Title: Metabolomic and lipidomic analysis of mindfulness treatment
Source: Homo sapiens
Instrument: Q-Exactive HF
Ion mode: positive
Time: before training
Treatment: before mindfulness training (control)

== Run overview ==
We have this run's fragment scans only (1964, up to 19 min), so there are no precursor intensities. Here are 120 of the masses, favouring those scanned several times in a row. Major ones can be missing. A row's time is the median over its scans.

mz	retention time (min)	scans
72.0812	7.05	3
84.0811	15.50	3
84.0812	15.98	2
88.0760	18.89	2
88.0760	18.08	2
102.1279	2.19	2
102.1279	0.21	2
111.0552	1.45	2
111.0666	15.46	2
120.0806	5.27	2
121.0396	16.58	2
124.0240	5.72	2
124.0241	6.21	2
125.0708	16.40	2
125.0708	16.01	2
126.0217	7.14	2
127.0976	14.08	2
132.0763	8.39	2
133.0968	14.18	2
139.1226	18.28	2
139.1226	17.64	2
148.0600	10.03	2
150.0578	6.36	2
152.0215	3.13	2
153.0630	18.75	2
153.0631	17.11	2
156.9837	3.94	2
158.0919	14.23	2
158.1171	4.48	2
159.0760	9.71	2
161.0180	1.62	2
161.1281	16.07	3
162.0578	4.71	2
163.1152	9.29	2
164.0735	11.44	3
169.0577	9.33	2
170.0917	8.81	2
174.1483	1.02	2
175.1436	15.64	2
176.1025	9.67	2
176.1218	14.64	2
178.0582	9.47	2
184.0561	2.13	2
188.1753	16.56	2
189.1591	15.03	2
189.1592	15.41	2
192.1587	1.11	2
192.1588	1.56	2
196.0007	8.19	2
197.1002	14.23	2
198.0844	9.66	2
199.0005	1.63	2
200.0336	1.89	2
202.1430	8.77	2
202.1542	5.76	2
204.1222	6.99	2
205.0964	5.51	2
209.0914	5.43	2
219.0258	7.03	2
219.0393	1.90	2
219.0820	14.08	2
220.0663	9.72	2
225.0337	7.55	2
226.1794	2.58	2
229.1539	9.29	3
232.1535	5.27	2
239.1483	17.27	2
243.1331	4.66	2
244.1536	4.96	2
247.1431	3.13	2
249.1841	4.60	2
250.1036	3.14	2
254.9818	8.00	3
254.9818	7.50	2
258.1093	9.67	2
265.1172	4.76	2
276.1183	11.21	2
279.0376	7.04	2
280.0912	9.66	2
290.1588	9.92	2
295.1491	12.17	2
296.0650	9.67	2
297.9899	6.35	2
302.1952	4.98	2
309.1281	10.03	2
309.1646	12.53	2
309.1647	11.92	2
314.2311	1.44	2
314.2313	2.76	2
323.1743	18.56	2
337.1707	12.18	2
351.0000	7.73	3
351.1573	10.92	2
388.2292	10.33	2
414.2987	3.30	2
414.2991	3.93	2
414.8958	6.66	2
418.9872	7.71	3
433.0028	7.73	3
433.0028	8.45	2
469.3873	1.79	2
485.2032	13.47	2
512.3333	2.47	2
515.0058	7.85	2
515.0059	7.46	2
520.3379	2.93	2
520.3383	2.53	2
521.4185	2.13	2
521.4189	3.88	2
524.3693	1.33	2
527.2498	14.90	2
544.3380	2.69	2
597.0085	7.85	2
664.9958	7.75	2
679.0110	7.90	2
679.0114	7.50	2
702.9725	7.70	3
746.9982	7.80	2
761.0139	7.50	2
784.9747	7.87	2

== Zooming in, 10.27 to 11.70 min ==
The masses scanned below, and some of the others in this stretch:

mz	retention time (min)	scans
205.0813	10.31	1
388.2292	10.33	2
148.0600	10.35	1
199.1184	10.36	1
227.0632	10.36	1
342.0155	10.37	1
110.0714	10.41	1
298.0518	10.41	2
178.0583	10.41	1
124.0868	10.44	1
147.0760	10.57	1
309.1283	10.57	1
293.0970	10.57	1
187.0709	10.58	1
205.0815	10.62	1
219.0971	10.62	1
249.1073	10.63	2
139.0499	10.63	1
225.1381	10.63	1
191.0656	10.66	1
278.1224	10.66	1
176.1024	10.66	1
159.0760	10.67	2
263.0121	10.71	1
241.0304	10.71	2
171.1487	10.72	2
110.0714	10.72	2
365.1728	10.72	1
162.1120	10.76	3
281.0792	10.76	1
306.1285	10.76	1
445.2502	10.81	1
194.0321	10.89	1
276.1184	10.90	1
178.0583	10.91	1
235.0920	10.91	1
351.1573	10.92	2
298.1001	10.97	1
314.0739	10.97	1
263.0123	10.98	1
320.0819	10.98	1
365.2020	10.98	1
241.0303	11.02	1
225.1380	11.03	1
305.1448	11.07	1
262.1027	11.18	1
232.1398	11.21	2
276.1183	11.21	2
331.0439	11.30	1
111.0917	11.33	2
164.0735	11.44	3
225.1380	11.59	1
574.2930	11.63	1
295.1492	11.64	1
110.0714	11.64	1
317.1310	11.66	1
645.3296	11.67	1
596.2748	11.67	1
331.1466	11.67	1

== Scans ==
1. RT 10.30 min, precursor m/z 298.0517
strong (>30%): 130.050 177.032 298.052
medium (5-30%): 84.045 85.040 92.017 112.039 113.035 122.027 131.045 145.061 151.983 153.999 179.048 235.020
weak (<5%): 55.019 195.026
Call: Likely Cystinylglycine, NC(CSSCC(N)C(=O)NCC(=O)O)C(=O)O or a close isomer (C8H15N3O5S2, [M+H]+). Confidence 0.83. Class: Carboxylic acids and derivatives.
Fragment ions:
55.019 C3H3O+
84.045 C4H6NO+
85.040 C3H5N2O+
92.017 C2H6NOS+
112.039 C5H6NO2+
113.035 C4H5N2O2+
122.027 C3H8NO2S+
130.050 C5H8NO3+
131.045 C4H7N2O3+
145.061 C5H9N2O3+
151.983 C3H6NO2S2+
153.999 C3H8NO2S2+
177.032 C5H9N2O3S+
179.048 C5H11N2O3S+
195.026 C5H11N2O2S2+
235.020 C7H11N2O3S2+ (loss of CH5NO2)
298.052 precursor

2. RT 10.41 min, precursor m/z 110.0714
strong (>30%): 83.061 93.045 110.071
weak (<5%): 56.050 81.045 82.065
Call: C5H8N3+; most likely C5H7N3 as [M+H]+. No structure assigned. Confidence 0.91.
Possible structures for C5H7N3 [M+H]+ (probability):
2-(1H-imidazol-5-yl)ethenamine, NC=Cc1cnc[nH]1: 0.07
3,4-diaminopyridine, N=c1cc[nH]cc1N: 0.04
other: 0.89
Fragment ions:
56.050 C3H6N+ (loss of C2H2N2)
81.045 C4H5N2+ (loss of CH3N)
83.061 C4H7N2+ (loss of HCN)
93.045 C5H5N2+ (loss of NH3)
110.071 precursor

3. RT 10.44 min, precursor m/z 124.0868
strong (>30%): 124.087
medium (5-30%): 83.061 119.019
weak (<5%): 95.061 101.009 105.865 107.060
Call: Composition C6H10N3+; not identified further. This scan alone may not settle the call.

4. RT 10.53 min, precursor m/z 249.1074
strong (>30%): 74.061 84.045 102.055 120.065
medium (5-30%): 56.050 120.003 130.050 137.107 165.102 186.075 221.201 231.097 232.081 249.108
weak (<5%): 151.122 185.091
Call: Likely gamma-glutamylthreonine, CC(O)C(NC(=O)CCC(N)C(=O)O)C(=O)O (C9H16N2O6, [M+H]+). Confidence 0.76. Class: Carboxylic acids and derivatives.
Possible structures for C9H16N2O6 [M+H]+ (probability):
gamma-glutamylthreonine, CC(O)C(NC(=O)CCC(N)C(=O)O)C(=O)O: 0.76
other: 0.24
Fragment ions:
56.050 C3H6N+
74.061 C3H8NO+
84.045 C4H6NO+
102.055 C4H8NO2+
120.065 C4H10NO3+
130.050 C5H8NO3+
137.107 C8H13N2+
185.091 C8H13N2O3+ (loss of CH2O2 + H2O)
186.075 C8H12NO4+ (loss of CH5NO2)
232.081 C9H14NO6+ (loss of NH3)
249.108 precursor

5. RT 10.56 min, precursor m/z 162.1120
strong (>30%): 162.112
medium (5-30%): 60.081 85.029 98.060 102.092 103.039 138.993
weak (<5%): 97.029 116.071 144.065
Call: Composition C7H16NO3+; not identified further. Confidence 1.00.
Fragment ions:
60.081 C3H10N+
85.029 C4H5O2+
98.060 C5H8NO+
102.092 C5H12NO+ (loss of C2H4O2)
103.039 C4H7O3+ (loss of C3H9N)
116.071 C5H10NO2+ (loss of C2H6O)
162.112 precursor

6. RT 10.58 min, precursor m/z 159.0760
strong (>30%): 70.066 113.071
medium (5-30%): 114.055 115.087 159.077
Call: C6H11N2O3+; most likely C6H10N2O3 as [M+H]+. No structure assigned. Confidence 0.86. Class: Carboxylic acids and derivatives.
Possible structures for C6H10N2O3 [M+H]+ (probability):
NC(CCCN=C=O)C(=O)O (in silico): 0.09
2-oxo-1,3-diazepane-4-carboxylic acid, O=C1NCCCC(C(=O)O)N1: 0.07
other: 0.84
Fragment ions:
70.066 C4H8N+ (loss of C2H3NO3)
113.071 C5H9N2O+ (loss of CH2O2)
114.055 C5H8NO2+ (loss of CH3NO)
115.087 C5H11N2O+ (loss of CO2)
159.077 precursor

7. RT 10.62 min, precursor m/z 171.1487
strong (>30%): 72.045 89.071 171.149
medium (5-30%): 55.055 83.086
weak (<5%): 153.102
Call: C9H19N2O+; most likely C9H18N2O as [M+H]+. No structure assigned. Confidence 0.90.
Possible structures for C9H18N2O [M+H]+ (probability):
3-Cyclohexyl-1,1-dimethylurea, CN(C)C(=O)NC1CCCCC1: 0.28
other: 0.72
Fragment ions:
55.055 C4H7+
72.045 C3H6NO+ (loss of C6H13N)
83.086 C6H11+ (loss of C3H8N2O)
89.071 C3H9N2O+ (loss of C6H10)
171.149 precursor

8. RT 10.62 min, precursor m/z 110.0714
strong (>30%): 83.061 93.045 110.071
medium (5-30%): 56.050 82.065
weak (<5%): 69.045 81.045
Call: C5H8N3+; most likely C5H7N3 as [M+H]+. No structure assigned. Confidence 0.91.
Possible structures for C5H7N3 [M+H]+ (probability):
2-(1H-imidazol-5-yl)ethenamine, NC=Cc1cnc[nH]1: 0.07
3,4-diaminopyridine, N=c1cc[nH]cc1N: 0.04
other: 0.89
Fragment ions:
56.050 C3H6N+ (loss of C2H2N2)
69.045 C3H5N2+ (loss of C2H3N)
81.045 C4H5N2+ (loss of CH3N)
83.061 C4H7N2+ (loss of HCN)
93.045 C5H5N2+ (loss of NH3)
110.071 precursor

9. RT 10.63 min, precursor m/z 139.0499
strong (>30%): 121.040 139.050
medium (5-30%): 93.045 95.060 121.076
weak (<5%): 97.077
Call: Likely Urocanic acid, O=C(O)C=Cc1cnc[nH]1 or a close isomer (C6H6N2O2, [M+H]+). Confidence 0.75. Class: Azoles.
Possible structures for C6H6N2O2 [M+H]+ (probability):
Urocanic acid, O=C(O)C=Cc1cnc[nH]1: 0.40
other: 0.60
Fragment ions:
93.045 C5H5N2+ (loss of CH2O2)
95.060 C5H7N2+ (loss of CO2)
121.040 C6H5N2O+ (loss of H2O)
139.050 precursor

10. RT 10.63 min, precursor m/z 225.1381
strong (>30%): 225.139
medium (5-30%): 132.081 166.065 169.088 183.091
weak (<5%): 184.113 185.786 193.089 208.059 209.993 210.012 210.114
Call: C15H17N2+; most likely C15H16N2 as [M+H]+. No structure assigned. Confidence 0.87.
Fragment ions:
132.081 C9H10N+ (loss of C6H7N)
166.065 C12H8N+ (loss of C3H9N)
169.088 C12H11N+•
183.091 C12H11N2+ (loss of C3H6)
184.113 C13H14N+ (loss of C2H3N)
193.089 C14H11N+•
225.139 precursor

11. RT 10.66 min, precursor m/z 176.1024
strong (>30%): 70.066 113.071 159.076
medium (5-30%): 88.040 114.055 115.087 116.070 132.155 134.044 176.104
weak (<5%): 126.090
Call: Citrulline, C6H13N3O3, [M+H]+, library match (level 2). SMILES NC(=O)NCCCC(N)C(=O)O. Belongs to Carboxylic acids and derivatives.
Fragment ions:
70.066 C4H8N+
113.071 C5H9N2O+ (loss of CH5NO2)
114.055 C5H8NO2+ (loss of CH6N2O)
115.087 C5H11N2O+ (loss of CH3NO2)
116.070 C5H10NO2+ (loss of CH4N2O)
159.076 C6H11N2O3+ (loss of NH3)
176.104 precursor

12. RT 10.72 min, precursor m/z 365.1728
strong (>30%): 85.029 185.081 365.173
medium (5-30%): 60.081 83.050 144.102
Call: C15H29N2O6S+; most likely C15H28N2O6S as [M+H]+. No structure assigned. Confidence 0.73.
Possible structures for C15H28N2O6S [M+H]+ (probability):
CC(SCC(N)C(=O)O)C(C)C(=O)OC(CC(=O)[O-])C[N+](C)(C)C (in silico): 0.12
other: 0.88
Fragment ions:
60.081 C3H10N+
83.050 C5H7O+
85.029 C4H5O2+
144.102 C7H14NO2+
185.081 C9H13O4+
365.173 precursor

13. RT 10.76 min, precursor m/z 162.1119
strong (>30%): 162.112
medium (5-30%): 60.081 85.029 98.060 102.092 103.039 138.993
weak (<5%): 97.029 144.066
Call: Composition C7H16NO3+; not identified further. Confidence 1.00.
Fragment ions:
60.081 C3H10N+
85.029 C4H5O2+
98.060 C5H8NO+
102.092 C5H12NO+ (loss of C2H4O2)
103.039 C4H7O3+ (loss of C3H9N)
162.112 precursor

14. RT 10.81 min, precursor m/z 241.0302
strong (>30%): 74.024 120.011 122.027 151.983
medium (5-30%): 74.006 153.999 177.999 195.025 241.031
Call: Putatively Cystine (C6H12N2O4S2, [M+H]+): NC(CSSCC(N)C(=O)O)C(=O)O. (Organic acids and derivatives > Carboxylic acids and derivatives).
Fragment ions:
74.006 C2H4NS+
74.024 C2H4NO2+
120.011 C3H6NO2S+
122.027 C3H8NO2S+
151.983 C3H6NO2S2+ (loss of C3H7NO2)
153.999 C3H8NO2S2+ (loss of C3H5NO2)
177.999 C5H8NO2S2+ (loss of CH5NO2)
195.025 C5H11N2O2S2+ (loss of CH2O2)
241.031 precursor

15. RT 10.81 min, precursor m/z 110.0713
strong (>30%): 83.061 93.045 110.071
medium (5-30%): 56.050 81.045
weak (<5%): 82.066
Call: C5H8N3+; most likely C5H7N3 as [M+H]+. No structure assigned. Confidence 0.91.
Possible structures for C5H7N3 [M+H]+ (probability):
2-(1H-imidazol-5-yl)ethenamine, NC=Cc1cnc[nH]1: 0.07
3,4-diaminopyridine, N=c1cc[nH]cc1N: 0.04
other: 0.89
Fragment ions:
56.050 C3H6N+ (loss of C2H2N2)
81.045 C4H5N2+ (loss of CH3N)
83.061 C4H7N2+ (loss of HCN)
93.045 C5H5N2+ (loss of NH3)
110.071 precursor

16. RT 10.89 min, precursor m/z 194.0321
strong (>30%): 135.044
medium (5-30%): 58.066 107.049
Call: Small ions: 58.066 C3H8N+.

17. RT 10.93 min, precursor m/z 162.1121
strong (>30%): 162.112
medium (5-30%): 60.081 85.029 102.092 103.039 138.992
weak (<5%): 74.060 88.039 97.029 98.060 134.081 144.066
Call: Composition C7H16NO3+; not identified further. Confidence 1.00.
Fragment ions:
60.081 C3H10N+
74.060 C3H8NO+ (loss of C4H8O2)
85.029 C4H5O2+
88.039 C3H6NO2+ (loss of C4H10O)
98.060 C5H8NO+
102.092 C5H12NO+ (loss of C2H4O2)
103.039 C4H7O3+ (loss of C3H9N)
134.081 C5H12NO3+ (loss of C2H4)
162.112 precursor

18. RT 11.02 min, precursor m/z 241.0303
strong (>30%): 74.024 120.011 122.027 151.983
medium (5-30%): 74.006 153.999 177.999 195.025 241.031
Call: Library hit: Cystine; C6H12N2O4S2; [M+H]+; NC(CSSCC(N)C(=O)O)C(=O)O. (Organic acids and derivatives / Carboxylic acids and derivatives).
Fragment ions:
74.006 C2H4NS+
74.024 C2H4NO2+
120.011 C3H6NO2S+
122.027 C3H8NO2S+
151.983 C3H6NO2S2+ (loss of C3H7NO2)
153.999 C3H8NO2S2+ (loss of C3H5NO2)
177.999 C5H8NO2S2+ (loss of CH5NO2)
195.025 C5H11N2O2S2+ (loss of CH2O2)
241.031 precursor

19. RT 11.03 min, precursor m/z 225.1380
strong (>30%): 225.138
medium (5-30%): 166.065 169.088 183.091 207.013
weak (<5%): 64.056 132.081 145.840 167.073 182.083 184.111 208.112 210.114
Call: C15H17N2+; most likely C15H16N2 as [M+H]+. No structure assigned. Confidence 0.87.
Fragment ions:
132.081 C9H10N+ (loss of C6H7N)
166.065 C12H8N+ (loss of C3H9N)
169.088 C12H11N+•
182.083 C12H10N2+•
183.091 C12H11N2+ (loss of C3H6)
184.111 C13H14N+ (loss of C2H3N)
208.112 C15H14N+ (loss of NH3)
225.138 precursor

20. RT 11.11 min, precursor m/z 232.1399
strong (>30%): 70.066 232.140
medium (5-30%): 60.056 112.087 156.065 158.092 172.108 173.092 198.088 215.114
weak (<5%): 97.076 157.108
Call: Tentatively Gly-Arg, N=C(N)NCCCC(NC(=O)CN)C(=O)O or a related isomer (C8H17N5O3, [M+H]+). Confidence 0.64. Class: Carboxylic acids and derivatives.
Fragment ions:
70.066 C4H8N+
97.076 C5H9N2+
112.087 C5H10N3+
157.108 C6H13N4O+ (loss of C2H5NO2)
158.092 C6H12N3O2+ (loss of C2H6N2O)
172.108 C7H14N3O2+ (loss of CH4N2O)
173.092 C7H13N2O3+ (loss of CH5N3)
215.114 C8H15N4O3+ (loss of NH3)
232.140 precursor

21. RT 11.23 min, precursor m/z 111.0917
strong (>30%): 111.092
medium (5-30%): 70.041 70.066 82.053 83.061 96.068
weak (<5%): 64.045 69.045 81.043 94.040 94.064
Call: Tentative composition C6H11N2+. Confidence 0.80.
Fragment ions:
69.045 C3H5N2+ (loss of C3H6)
70.066 C4H8N+ (loss of C2H3N)
83.061 C4H7N2+ (loss of C2H4)
94.064 C6H8N+ (loss of NH3)
111.092 precursor

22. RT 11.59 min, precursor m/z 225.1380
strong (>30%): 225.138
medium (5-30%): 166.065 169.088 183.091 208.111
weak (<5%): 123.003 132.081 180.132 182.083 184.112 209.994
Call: C15H17N2+; most likely C15H16N2 as [M+H]+. No structure assigned. Confidence 0.87.
Fragment ions:
132.081 C9H10N+ (loss of C6H7N)
166.065 C12H8N+ (loss of C3H9N)
169.088 C12H11N+•
183.091 C12H11N2+ (loss of C3H6)
184.112 C13H14N+ (loss of C2H3N)
208.111 C15H14N+ (loss of NH3)
225.138 precursor

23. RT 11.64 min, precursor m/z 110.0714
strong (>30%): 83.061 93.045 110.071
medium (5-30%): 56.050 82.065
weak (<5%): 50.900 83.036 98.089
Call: C5H8N3+; most likely C5H7N3 as [M+H]+. No structure assigned. Confidence 0.89.
Possible structures for C5H7N3 [M+H]+ (probability):
2-(1H-imidazol-5-yl)ethenamine, NC=Cc1cnc[nH]1: 0.07
3,4-diaminopyridine, N=c1cc[nH]cc1N: 0.04
other: 0.89
Fragment ions:
56.050 C3H6N+ (loss of C2H2N2)
83.061 C4H7N2+ (loss of HCN)
93.045 C5H5N2+ (loss of NH3)
110.071 precursor

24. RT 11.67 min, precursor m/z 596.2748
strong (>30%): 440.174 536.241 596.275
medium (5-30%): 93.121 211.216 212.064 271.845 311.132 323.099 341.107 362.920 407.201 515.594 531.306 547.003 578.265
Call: C22H39N9NaO9+; most likely C22H39N9O9 as [M+Na]+. No structure assigned. Confidence 0.92. Class: Polypeptides. Another ion of the same compound would help confirm this.
Fragment ions:
211.216 C13H27N2+
341.107 C11H18N4NaO7+
578.265 C22H37N9NaO8+ (loss of H2O)
596.275 precursor

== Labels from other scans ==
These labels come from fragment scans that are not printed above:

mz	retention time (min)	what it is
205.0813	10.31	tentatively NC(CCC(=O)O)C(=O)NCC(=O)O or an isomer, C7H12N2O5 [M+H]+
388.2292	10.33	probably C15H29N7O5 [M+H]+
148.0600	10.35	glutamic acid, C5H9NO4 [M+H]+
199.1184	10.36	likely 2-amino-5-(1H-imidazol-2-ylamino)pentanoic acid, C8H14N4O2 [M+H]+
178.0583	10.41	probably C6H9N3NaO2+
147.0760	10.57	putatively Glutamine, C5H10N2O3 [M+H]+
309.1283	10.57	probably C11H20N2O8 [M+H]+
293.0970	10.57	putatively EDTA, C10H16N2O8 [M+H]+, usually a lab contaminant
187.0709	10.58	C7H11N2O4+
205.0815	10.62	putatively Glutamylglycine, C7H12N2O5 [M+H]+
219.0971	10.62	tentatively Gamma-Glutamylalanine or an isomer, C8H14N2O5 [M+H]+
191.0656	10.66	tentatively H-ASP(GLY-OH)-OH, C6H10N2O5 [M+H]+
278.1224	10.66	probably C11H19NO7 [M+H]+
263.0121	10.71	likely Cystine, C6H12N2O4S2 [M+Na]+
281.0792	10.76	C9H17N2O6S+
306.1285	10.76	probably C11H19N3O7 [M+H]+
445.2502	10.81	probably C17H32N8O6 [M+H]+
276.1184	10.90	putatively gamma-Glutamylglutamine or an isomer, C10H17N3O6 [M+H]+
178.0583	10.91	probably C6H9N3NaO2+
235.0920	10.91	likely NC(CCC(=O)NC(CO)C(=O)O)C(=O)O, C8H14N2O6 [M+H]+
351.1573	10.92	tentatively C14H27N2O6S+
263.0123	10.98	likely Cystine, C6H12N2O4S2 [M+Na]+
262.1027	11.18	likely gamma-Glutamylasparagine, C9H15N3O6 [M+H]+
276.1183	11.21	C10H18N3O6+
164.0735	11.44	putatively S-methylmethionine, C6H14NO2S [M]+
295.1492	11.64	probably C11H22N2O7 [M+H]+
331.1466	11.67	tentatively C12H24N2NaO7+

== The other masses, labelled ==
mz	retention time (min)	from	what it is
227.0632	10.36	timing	probably [M+Na]+ of the molecule that gives 205.0813 (tentatively NC(CCC(=O)O)C(=O)NCC(=O)O or an isomer)
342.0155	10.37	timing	probably [M+2Na-H]+ of the molecule that gives 298.0518 (likely Cystinylglycine or an isomer)
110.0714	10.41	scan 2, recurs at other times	probably C5H7N3 [M+H]+ (perhaps background, or a peak's tail)
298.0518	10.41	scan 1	likely Cystinylglycine or an isomer, C8H15N3O5S2 [M+H]+
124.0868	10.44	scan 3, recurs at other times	probably C6H10N3+ (perhaps background, or a peak's tail)
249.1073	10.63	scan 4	likely gamma-glutamylthreonine, C9H16N2O6 [M+H]+
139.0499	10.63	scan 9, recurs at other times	likely Urocanic acid or an isomer, C6H6N2O2 [M+H]+ (perhaps background, or a peak's tail)
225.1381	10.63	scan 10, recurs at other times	probably C15H16N2 [M+H]+ (perhaps background, or a peak's tail)
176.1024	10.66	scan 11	putatively Citrulline, C6H13N3O3 [M+H]+
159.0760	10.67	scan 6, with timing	probably [M+H-NH3]+ of the molecule that gives 176.1024 (putatively Citrulline)
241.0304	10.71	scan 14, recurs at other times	putatively Cystine, C6H12N2O4S2 [M+H]+ (perhaps background, or a peak's tail)
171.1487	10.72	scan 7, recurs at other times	probably C9H18N2O [M+H]+ (perhaps background, or a peak's tail)
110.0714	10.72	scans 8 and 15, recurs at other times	probably C5H7N3 [M+H]+ (perhaps background, or a peak's tail)
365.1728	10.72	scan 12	probably C15H28N2O6S [M+H]+
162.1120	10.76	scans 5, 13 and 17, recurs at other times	C7H16NO3+ (perhaps background, or a peak's tail)
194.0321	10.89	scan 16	unknown
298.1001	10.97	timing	probably [M+Na]+ of the molecule that gives 276.1184 (putatively gamma-Glutamylglutamine or an isomer)
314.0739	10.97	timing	probably [M+K]+ of the molecule that gives 276.1184 (putatively gamma-Glutamylglutamine or an isomer)
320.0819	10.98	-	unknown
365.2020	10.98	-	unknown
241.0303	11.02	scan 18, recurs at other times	putatively Cystine, C6H12N2O4S2 [M+H]+ (perhaps background, or a peak's tail)
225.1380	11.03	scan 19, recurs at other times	probably C15H16N2 [M+H]+ (perhaps background, or a peak's tail)
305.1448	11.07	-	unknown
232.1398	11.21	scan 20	tentatively Gly-Arg or an isomer, C8H17N5O3 [M+H]+
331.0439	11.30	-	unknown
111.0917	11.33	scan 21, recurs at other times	tentatively C6H11N2+ (perhaps background, or a peak's tail)
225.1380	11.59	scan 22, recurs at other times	probably C15H16N2 [M+H]+ (perhaps background, or a peak's tail)
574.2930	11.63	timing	probably [M+H]+ of the molecule that gives 596.2748 (C22H39N9O9)
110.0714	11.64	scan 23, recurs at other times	probably C5H7N3 [M+H]+ (perhaps background, or a peak's tail)
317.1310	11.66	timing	probably [M+Na]+ of the molecule that gives 295.1492 (C11H22N2O7)
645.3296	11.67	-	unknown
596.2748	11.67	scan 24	probably C22H39N9O9 [M+Na]+

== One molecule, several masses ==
- At 10.31 min, 2 masses probably come from one molecule, tentatively NC(CCC(=O)O)C(=O)NCC(=O)O or an isomer (C7H12N2O5): 205.0813 [M+H]+ and 227.0632 [M+Na]+.
- At 10.41 min, 2 masses probably come from one molecule, likely Cystinylglycine or an isomer (C8H15N3O5S2): 298.0518 [M+H]+ and 342.0155 [M+2Na-H]+.
- At 10.66 min, 2 masses probably come from one molecule, putatively Citrulline (C6H13N3O3): 176.1024 [M+H]+ and 159.0760 [M+H-NH3]+.
- At 10.90 min, 3 masses probably come from one molecule, putatively gamma-Glutamylglutamine or an isomer (C10H17N3O6): 276.1184 [M+H]+, 298.1001 [M+Na]+ and 314.0739 [M+K]+.
- At 11.64 min, 2 masses probably come from one molecule, C11H22N2O7: 295.1492 [M+H]+ and 317.1310 [M+Na]+.
- At 11.67 min, 2 masses probably come from one molecule, C22H39N9O9: 596.2748 [M+Na]+ and 574.2930 [M+H]+.